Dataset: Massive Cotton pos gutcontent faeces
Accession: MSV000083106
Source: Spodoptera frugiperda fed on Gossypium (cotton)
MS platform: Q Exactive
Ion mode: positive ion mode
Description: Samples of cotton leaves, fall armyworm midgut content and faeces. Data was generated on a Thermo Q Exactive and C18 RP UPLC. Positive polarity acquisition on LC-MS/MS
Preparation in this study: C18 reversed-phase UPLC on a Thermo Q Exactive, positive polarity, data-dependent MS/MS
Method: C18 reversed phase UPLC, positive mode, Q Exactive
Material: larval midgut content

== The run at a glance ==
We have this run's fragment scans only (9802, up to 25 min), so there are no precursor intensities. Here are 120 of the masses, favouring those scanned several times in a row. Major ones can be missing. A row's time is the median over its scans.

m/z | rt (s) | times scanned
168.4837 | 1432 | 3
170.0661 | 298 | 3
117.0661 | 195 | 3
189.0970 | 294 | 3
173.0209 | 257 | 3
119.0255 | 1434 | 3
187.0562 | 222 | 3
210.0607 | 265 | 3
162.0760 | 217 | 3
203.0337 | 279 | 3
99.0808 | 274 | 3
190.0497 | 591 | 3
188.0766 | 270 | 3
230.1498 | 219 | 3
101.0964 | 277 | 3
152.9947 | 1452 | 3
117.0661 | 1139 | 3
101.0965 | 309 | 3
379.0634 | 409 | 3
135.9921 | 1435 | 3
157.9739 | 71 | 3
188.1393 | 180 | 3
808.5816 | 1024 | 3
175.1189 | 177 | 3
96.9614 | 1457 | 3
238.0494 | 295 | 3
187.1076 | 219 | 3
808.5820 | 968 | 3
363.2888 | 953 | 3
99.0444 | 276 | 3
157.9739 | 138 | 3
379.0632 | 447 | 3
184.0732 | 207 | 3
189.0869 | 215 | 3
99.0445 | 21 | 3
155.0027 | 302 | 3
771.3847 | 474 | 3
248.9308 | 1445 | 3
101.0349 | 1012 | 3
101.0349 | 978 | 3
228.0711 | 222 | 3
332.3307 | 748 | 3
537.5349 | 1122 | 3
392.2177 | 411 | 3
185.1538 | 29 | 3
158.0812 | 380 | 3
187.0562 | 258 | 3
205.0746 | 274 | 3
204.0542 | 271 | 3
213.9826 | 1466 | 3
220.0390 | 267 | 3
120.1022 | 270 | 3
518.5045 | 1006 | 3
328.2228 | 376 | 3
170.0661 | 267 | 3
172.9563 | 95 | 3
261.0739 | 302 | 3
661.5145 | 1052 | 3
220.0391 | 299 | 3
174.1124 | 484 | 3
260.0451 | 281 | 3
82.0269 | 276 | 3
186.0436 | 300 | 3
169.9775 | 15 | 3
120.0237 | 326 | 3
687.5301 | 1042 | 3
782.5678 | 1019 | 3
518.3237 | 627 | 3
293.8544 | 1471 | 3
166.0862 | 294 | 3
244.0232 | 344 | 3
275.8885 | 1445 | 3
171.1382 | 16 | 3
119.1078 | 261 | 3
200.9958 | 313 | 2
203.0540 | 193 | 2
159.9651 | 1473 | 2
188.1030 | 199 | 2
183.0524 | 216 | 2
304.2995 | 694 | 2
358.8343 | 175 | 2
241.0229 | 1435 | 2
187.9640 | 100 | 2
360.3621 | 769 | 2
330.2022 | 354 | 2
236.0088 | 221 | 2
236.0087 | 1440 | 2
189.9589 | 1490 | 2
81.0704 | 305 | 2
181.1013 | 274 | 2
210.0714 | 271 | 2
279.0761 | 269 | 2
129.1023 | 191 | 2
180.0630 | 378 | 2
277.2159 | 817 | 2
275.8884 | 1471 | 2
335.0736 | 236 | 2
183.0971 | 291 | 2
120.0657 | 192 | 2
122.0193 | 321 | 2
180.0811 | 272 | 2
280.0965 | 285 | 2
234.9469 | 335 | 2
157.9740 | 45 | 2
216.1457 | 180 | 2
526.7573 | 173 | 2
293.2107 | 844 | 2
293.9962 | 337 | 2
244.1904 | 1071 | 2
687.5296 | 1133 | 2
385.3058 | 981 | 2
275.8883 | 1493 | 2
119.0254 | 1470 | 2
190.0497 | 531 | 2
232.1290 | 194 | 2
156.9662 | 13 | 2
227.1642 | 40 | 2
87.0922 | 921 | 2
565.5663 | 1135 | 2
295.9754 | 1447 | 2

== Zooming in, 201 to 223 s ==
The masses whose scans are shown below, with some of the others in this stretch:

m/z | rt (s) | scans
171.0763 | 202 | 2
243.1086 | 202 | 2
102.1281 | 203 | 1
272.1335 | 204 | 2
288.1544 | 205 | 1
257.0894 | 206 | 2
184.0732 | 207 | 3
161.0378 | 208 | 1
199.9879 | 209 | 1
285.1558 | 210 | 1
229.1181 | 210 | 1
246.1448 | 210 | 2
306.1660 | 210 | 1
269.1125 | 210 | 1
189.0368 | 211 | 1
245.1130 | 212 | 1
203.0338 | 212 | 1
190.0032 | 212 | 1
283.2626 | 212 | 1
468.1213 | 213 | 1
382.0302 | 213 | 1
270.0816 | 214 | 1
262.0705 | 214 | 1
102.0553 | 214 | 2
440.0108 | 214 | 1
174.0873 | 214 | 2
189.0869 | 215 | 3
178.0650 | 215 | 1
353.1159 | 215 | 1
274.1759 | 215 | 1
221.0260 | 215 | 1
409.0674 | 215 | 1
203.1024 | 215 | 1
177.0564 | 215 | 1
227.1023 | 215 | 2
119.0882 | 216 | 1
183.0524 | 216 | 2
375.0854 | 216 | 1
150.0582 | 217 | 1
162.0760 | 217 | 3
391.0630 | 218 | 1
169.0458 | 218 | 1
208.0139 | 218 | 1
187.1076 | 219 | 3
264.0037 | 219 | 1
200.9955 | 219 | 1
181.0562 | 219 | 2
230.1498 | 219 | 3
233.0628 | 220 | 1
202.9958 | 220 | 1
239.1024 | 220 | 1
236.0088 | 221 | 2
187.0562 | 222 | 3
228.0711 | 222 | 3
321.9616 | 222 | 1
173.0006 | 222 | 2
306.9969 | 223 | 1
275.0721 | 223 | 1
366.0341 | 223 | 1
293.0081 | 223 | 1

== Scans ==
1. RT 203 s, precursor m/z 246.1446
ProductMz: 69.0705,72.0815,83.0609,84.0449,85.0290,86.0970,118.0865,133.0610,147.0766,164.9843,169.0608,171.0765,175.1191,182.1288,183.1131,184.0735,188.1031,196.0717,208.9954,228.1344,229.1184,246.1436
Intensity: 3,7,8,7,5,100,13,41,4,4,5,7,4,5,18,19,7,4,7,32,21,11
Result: C10H20N3O4+; most likely C10H19N3O4 as [M+H]+. No structure assigned.
Peak formulas, by exact mass: m/z 72.0815 C4H10N+ (loss of C6H10N2O4); m/z 83.0609 C4H7N2+ (loss of C6H13NO4); m/z 84.0449 C4H6NO+ (loss of C6H14N2O3); m/z 85.0290 C4H5O2+ (loss of C6H15N3O2); m/z 86.0970 C5H12N+ (loss of C5H8N2O4); m/z 118.0865 C5H12NO2+ (loss of C5H8N2O2); m/z 133.0610 C4H9N2O3+ (loss of C6H11NO); m/z 147.0766 C5H11N2O3+ (loss of C5H9NO); m/z 169.0608 C7H9N2O3+; m/z 171.0765 C7H11N2O3+ (loss of C3H9NO); m/z 182.1288 C9H16N3O+ (loss of CH2O2 + H2O); m/z 183.1131 C9H15N2O2+ (loss of CH5NO2); m/z 188.1031 C7H14N3O3+ (loss of C3H6O); m/z 228.1344 C10H18N3O3+ (loss of H2O); m/z 229.1184 C10H17N2O4+ (loss of NH3); m/z 246.1436 C10H20N3O4+ precursor

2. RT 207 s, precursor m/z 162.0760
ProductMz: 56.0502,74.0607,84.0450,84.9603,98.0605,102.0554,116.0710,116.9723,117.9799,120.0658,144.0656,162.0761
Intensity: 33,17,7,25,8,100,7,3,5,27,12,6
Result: C6H12NO4+; most likely C6H11NO4 as [M+H]+. No structure assigned. Likely class: Carboxylic acids and derivatives.
Possible structures for C6H11NO4 [M+H]+ (probability): N-acetyl-threonine, CC(=O)NC(C(=O)O)C(C)O: 15%; O-acetyl-threonine, CC(=O)OC(C)C(N)C(=O)O: 5%; none of these: 80%
Peak formulas, by exact mass: m/z 56.0502 C3H6N+ (loss of C3H6O4); m/z 74.0607 C3H8NO+ (loss of C3H4O3); m/z 84.0450 C4H6NO+ (loss of C2H6O3); m/z 98.0605 C5H8NO+ (loss of CH2O2 + H2O); m/z 102.0554 C4H8NO2+ (loss of C2H4O2); m/z 116.0710 C5H10NO2+ (loss of CH2O2); m/z 120.0658 C4H10NO3+ (loss of C2H2O); m/z 144.0656 C6H10NO3+ (loss of H2O); m/z 162.0761 C6H12NO4+ precursor

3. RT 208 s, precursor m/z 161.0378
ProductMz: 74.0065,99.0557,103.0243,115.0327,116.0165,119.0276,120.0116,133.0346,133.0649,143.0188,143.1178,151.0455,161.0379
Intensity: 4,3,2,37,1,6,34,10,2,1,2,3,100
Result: Ion formula C5H9N2O2S+; adduct and structure open. Likely class: Carboxylic acids and derivatives.
Peak formulas, by exact mass: m/z 74.0065 C2H4NS+ (loss of C3H5NO2); m/z 99.0557 C4H7N2O+ (loss of CH2OS); m/z 115.0327 C4H7N2S+ (loss of CH2O2); m/z 119.0276 C3H7N2OS+ (loss of C2H2O); m/z 120.0116 C3H6NO2S+ (loss of C2H3N); m/z 161.0379 C5H9N2O2S+ precursor

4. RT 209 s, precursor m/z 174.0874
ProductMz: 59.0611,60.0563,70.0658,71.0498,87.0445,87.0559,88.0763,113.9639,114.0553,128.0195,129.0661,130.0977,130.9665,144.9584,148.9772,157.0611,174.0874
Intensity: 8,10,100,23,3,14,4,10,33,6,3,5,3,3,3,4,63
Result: C6H12N3O3+; most likely C6H11N3O3 as [M+H]+. No structure assigned.
Possible structures for C6H11N3O3 [M+H]+ (probability): 2-oxoarginine, N=C(N)NCCCC(=O)C(=O)O: 18%; none of these: 82%
Peak formulas, by exact mass: m/z 59.0611 C2H7N2+ (loss of C4H5NO3); m/z 70.0658 C4H8N+ (loss of C2H4N2O3); m/z 71.0498 C4H7O+ (loss of C2H5N3O2); m/z 87.0559 C3H7N2O+ (loss of C3H5NO2); m/z 114.0553 C5H8NO2+ (loss of CH4N2O); m/z 130.0977 C5H12N3O+ (loss of CO2); m/z 157.0611 C6H9N2O3+ (loss of NH3); m/z 174.0874 C6H12N3O3+ precursor

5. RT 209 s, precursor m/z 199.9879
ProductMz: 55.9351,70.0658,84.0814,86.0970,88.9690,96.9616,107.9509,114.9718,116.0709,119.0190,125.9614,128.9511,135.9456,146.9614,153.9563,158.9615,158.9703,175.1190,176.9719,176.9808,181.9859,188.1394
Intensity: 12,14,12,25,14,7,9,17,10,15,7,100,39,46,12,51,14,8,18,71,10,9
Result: Reads as inorganic or metal-containing ion.

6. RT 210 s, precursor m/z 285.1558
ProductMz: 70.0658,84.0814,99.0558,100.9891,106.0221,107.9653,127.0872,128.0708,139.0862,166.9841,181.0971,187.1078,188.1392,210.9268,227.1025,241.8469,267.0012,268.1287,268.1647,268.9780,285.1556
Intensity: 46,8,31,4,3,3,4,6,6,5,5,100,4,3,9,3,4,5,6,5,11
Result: Ion formula probably C12H21N4O4+.
Peak formulas, by exact mass: m/z 70.0658 C4H8N+; m/z 84.0814 C5H10N+; m/z 99.0558 C4H7N2O+ (loss of C8H14N2O3); m/z 128.0708 C6H10NO2+ (loss of C6H11N3O2); m/z 139.0862 C7H11N2O+ (loss of C5H10N2O3); m/z 181.0971 C9H13N2O2+ (loss of C3H8N2O2); m/z 187.1078 C8H15N2O3+ (loss of C4H6N2O); m/z 188.1392 C8H18N3O2+ (loss of C4H3NO2); m/z 227.1025 C10H15N2O4+ (loss of C2H6N2); m/z 285.1556 C12H21N4O4+ precursor

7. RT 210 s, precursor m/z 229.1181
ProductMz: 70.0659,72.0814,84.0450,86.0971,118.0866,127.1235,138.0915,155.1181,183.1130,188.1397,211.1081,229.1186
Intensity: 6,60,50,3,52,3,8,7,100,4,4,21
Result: Ion formula C10H17N2O4+; adduct and structure open.
Peak formulas, by exact mass: m/z 70.0659 C4H8N+ (loss of C6H9NO4); m/z 72.0814 C4H10N+ (loss of C6H7NO4); m/z 84.0450 C4H6NO+ (loss of C6H11NO3); m/z 118.0866 C5H12NO2+ (loss of C5H5NO2); m/z 138.0915 C8H12NO+ (loss of C2H5NO3); m/z 155.1181 C8H15N2O+ (loss of C2H2O3); m/z 183.1130 C9H15N2O2+ (loss of CH2O2); m/z 211.1081 C10H15N2O3+ (loss of H2O); m/z 229.1186 C10H17N2O4+ precursor

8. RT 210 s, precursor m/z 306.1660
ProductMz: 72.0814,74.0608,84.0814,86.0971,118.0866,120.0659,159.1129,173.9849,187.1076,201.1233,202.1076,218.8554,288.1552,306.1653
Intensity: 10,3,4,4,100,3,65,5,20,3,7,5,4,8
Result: Ion formula probably C12H24N3O6+.
Possible structures for C12H23N3O6 [M+H]+ (probability): Thr-Ser-Val, CC(C)C(NC(=O)C(CO)NC(=O)C(N)C(C)O)C(=O)O: 17%; Ser-Thr-Val, CC(C)C(NC(=O)C(NC(=O)C(N)CO)C(C)O)C(=O)O: 8%; Ser-Val-Thr, CC(C)C(NC(=O)C(N)CO)C(=O)NC(C(=O)O)C(C)O: 7%; none of these: 68%
Peak formulas, by exact mass: m/z 72.0814 C4H10N+; m/z 118.0866 C5H12NO2+ (loss of C7H12N2O4); m/z 159.1129 C7H15N2O2+ (loss of C5H9NO4); m/z 187.1076 C8H15N2O3+ (loss of C4H9NO3); m/z 202.1076 C9H16NO4+ (loss of C3H8N2O2); m/z 306.1653 C12H24N3O6+ precursor

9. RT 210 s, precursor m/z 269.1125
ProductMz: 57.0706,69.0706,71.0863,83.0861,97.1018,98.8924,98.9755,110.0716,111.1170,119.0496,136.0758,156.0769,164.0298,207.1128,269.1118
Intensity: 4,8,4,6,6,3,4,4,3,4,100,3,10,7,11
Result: [M+H]+ of C12H16N2O5; a weak lead is Tyrosyl-Serine, NC(Cc1ccc(O)cc1)C(=O)NC(CO)C(=O)O or something close to it. Likely class: Carboxylic acids and derivatives.
Peak formulas, by exact mass: m/z 69.0706 C5H9+; m/z 71.0863 C5H11+ (loss of C7H6N2O5); m/z 83.0861 C6H11+ (loss of C6H6N2O5); m/z 97.1018 C7H13+ (loss of C5H4N2O5); m/z 136.0758 C8H10NO+ (loss of C4H7NO4); m/z 207.1128 C11H15N2O2+ (loss of CH2O3); m/z 269.1118 C12H17N2O5+ precursor

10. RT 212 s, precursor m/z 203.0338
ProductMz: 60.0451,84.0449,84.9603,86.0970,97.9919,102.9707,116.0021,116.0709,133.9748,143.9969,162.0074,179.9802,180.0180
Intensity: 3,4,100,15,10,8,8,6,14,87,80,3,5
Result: Probably not a sample metabolite as such: calcium adduct ion, CaC5H11N2O4+.

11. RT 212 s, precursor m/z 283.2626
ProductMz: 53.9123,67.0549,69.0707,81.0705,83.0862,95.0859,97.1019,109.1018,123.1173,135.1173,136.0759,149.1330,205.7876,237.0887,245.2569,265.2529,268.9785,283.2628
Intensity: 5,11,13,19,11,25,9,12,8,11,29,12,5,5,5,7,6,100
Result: Ion formula C18H35O2+; adduct and structure open.
Peak formulas, by exact mass: m/z 67.0549 C5H7+; m/z 69.0707 C5H9+; m/z 81.0705 C6H9+; m/z 83.0862 C6H11+; m/z 95.0859 C7H11+ (loss of C11H24O2); m/z 97.1019 C7H13+ (loss of C11H22O2); m/z 109.1018 C8H13+ (loss of C10H22O2); m/z 123.1173 C9H15+ (loss of C9H20O2); m/z 135.1173 C10H15+; m/z 149.1330 C11H17+; m/z 265.2529 C18H33O+ (loss of H2O); m/z 283.2628 C18H35O2+ precursor

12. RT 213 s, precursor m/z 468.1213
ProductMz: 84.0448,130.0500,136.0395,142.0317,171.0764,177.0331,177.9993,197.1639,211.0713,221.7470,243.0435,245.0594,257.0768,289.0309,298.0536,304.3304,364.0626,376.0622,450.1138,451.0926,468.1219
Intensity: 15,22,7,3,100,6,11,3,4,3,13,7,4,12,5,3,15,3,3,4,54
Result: Low-mass fragments fit 171.0764 C7H11N2O3+, 130.0500 C5H8NO3+, 84.0448 C4H6NO+. Tentative formulas, best first: C17H23N3NaO11+ 0.09.

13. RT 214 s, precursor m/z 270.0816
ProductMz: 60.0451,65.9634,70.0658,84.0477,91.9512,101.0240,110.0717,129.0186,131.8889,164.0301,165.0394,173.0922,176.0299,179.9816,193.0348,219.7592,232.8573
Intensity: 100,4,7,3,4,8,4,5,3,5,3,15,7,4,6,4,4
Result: Low-mass fragments fit 129.0186 C5H5O4+, 101.0240 C4H5O3+, 70.0658 C4H8N+.

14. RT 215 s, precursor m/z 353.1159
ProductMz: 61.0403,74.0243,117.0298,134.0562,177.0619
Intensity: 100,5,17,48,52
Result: Ion formula C8H17N8O8+; adduct and structure open. Likely class: Carboxylic acids and derivatives.
Peak formulas, by exact mass: m/z 74.0243 C2H4NO2+; m/z 117.0298 C3H5N2O3+; m/z 134.0562 C3H8N3O3+; m/z 177.0619 C4H9N4O4+ (loss of C4H8N4O4)

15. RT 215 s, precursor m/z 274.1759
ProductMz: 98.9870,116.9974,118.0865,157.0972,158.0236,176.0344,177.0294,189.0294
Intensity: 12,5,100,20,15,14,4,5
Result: Low-mass fragments fit 157.0972 C7H13N2O2+, 118.0865 C5H12NO2+. Tentative formulas, best first: C12H24N3O4+ 0.22.

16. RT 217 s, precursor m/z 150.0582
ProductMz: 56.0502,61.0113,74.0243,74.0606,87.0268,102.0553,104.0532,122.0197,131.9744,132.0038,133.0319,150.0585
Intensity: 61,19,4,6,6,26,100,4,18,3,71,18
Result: [M+H]+ of Methionine (C5H11NO2S); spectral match. C(CC(N)C(=O)O)SC.
Peak formulas, by exact mass: m/z 56.0502 C3H6N+ (loss of C2H6O2S); m/z 61.0113 C2H5S+ (loss of C3H7NO2); m/z 74.0243 C2H4NO2+ (loss of C3H8S); m/z 74.0606 C3H8NO+ (loss of C2H4OS); m/z 87.0268 C4H7S+ (loss of CH5NO2); m/z 102.0553 C4H8NO2+ (loss of CH4S); m/z 104.0532 C4H10NS+ (loss of CH2O2); m/z 133.0319 C5H9O2S+ (loss of NH3); m/z 150.0585 C5H12NO2S+ precursor

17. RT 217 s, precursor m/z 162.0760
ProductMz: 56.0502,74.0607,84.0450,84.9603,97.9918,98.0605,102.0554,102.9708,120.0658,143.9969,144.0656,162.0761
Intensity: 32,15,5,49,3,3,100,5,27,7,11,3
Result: C6H12NO4+; most likely C6H11NO4 as [M+H]+. No structure assigned. Likely class: Carboxylic acids and derivatives.
Possible structures for C6H11NO4 [M+H]+ (probability): N-acetyl-threonine, CC(=O)NC(C(=O)O)C(C)O: 15%; O-acetyl-threonine, CC(=O)OC(C)C(N)C(=O)O: 5%; none of these: 80%
Peak formulas, by exact mass: m/z 56.0502 C3H6N+ (loss of C3H6O4); m/z 74.0607 C3H8NO+ (loss of C3H4O3); m/z 84.0450 C4H6NO+ (loss of C2H6O3); m/z 102.0554 C4H8NO2+ (loss of C2H4O2); m/z 120.0658 C4H10NO3+ (loss of C2H2O); m/z 144.0656 C6H10NO3+ (loss of H2O); m/z 162.0761 C6H12NO4+ precursor

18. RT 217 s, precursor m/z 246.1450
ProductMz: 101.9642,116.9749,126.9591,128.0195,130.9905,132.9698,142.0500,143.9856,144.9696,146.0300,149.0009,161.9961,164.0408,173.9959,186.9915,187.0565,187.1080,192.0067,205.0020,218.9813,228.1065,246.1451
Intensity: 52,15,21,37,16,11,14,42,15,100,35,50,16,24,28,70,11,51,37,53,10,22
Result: Ion formula probably C10H20N3O4+. This ion alone may not settle the call. Much of the strong signal is not assigned to this ion.

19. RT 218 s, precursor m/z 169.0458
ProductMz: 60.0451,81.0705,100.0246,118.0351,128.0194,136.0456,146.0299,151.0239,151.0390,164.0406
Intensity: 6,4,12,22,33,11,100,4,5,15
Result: Probably not a sample metabolite as such: magnesium adduct ion, MgC5H9N2O3+.

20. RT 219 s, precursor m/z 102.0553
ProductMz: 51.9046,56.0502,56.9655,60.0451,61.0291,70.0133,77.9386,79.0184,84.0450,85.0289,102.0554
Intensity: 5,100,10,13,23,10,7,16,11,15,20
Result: Ion formula C4H8NO2+; adduct and structure open. Possibly formed in the source.
Peak formulas, by exact mass: m/z 56.0502 C3H6N+ (loss of CH2O2); m/z 60.0451 C2H6NO+ (loss of C2H2O); m/z 61.0291 C2H5O2+ (loss of C2H3N); m/z 84.0450 C4H6NO+ (loss of H2O); m/z 85.0289 C4H5O2+ (loss of NH3); m/z 102.0554 C4H8NO2+ precursor

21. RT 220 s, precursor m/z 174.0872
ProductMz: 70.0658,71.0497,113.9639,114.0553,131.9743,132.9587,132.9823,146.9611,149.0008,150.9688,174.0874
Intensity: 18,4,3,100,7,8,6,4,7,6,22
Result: Ion formula C6H12N3O3+; adduct and structure open.
Peak formulas, by exact mass: m/z 70.0658 C4H8N+ (loss of C2H4N2O3); m/z 114.0553 C5H8NO2+ (loss of CH4N2O); m/z 174.0874 C6H12N3O3+ precursor

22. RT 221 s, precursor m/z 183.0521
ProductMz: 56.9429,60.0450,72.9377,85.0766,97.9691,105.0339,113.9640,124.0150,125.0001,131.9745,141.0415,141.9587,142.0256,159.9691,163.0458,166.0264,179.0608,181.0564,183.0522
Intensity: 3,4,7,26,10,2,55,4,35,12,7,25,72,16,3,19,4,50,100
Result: Precursor loses NH3 to 166.0264, H3PO4 to 85.0766. Low-mass fragments fit 85.0766 C4H9N2+, 60.0450 C2H6NO+.

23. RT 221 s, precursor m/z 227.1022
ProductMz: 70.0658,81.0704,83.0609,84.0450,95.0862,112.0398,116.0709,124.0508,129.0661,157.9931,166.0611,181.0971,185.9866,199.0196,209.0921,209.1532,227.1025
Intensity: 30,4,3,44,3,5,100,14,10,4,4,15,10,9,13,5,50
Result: Ion formula C10H15N2O4+; adduct and structure open. Likely class: Carboxylic acids and derivatives.
Peak formulas, by exact mass: m/z 70.0658 C4H8N+ (loss of C6H7NO4); m/z 84.0450 C4H6NO+ (loss of C6H9NO3); m/z 112.0398 C5H6NO2+ (loss of C5H9NO2); m/z 116.0709 C5H10NO2+ (loss of C5H5NO2); m/z 129.0661 C5H9N2O2+ (loss of C5H6O2); m/z 181.0971 C9H13N2O2+ (loss of CH2O2); m/z 209.0921 C10H13N2O3+ (loss of H2O); m/z 227.1025 C10H15N2O4+ precursor

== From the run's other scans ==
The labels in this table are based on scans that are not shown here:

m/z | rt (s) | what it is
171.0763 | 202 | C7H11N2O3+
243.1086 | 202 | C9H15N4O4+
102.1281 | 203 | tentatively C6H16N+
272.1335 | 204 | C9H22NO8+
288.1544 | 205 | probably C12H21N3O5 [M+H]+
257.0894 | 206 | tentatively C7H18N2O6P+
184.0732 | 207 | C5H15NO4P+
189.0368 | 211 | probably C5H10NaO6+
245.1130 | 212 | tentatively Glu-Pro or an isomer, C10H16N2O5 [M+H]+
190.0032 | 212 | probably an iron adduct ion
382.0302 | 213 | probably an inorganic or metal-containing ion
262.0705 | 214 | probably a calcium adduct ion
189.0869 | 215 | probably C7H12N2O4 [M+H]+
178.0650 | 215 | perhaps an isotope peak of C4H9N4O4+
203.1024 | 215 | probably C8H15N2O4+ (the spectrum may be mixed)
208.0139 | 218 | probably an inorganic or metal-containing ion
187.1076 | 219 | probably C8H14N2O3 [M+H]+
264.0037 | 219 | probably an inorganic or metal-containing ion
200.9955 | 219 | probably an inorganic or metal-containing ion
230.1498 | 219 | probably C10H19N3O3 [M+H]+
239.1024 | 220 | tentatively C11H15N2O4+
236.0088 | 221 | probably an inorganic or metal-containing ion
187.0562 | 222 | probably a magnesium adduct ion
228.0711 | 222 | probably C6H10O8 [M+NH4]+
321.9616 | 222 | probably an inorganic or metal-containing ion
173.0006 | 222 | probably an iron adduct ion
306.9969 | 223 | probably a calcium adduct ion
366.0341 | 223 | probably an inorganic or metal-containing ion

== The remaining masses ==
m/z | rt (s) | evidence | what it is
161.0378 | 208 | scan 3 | C5H9N2O2S+
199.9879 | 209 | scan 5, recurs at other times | probably an inorganic or metal-containing ion (perhaps background, or a peak's tail)
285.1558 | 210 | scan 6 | tentatively C12H21N4O4+
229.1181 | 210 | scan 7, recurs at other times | C10H17N2O4+ (perhaps background, or a peak's tail)
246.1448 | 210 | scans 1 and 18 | probably C10H19N3O4 [M+H]+
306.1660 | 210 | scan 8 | tentatively C12H24N3O6+
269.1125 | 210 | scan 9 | tentatively Tyrosyl-Serine or an isomer, C12H16N2O5 [M+H]+
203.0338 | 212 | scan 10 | probably a calcium adduct ion
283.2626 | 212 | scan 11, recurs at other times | C18H35O2+ (perhaps background, or a peak's tail)
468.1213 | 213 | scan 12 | no label
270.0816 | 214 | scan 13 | no label
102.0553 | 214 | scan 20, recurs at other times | C4H8NO2+ (perhaps background, or a peak's tail)
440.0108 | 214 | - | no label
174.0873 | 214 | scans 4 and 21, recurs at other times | probably C6H11N3O3 [M+H]+ (perhaps background, or a peak's tail)
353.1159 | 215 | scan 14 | C8H17N8O8+
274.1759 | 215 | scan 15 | no label
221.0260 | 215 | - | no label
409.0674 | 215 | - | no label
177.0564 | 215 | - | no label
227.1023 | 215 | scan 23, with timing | probably [M+H-H2O]+ of the molecule that gives 245.1130 (tentatively Glu-Pro or an isomer)
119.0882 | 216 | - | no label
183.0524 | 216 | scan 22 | no label
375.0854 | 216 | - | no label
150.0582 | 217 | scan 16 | putatively Methionine, C5H11NO2S [M+H]+
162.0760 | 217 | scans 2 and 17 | probably C6H11NO4 [M+H]+
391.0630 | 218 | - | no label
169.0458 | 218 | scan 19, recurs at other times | probably a magnesium adduct ion (perhaps background, or a peak's tail)
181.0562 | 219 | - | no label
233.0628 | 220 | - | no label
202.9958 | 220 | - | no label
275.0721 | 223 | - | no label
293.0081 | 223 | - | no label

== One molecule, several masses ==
- At 212 s, 2 masses probably come from one molecule, tentatively Glu-Pro or an isomer (C10H16N2O5): 245.1130 [M+H]+ and 227.1023 [M+H-H2O]+.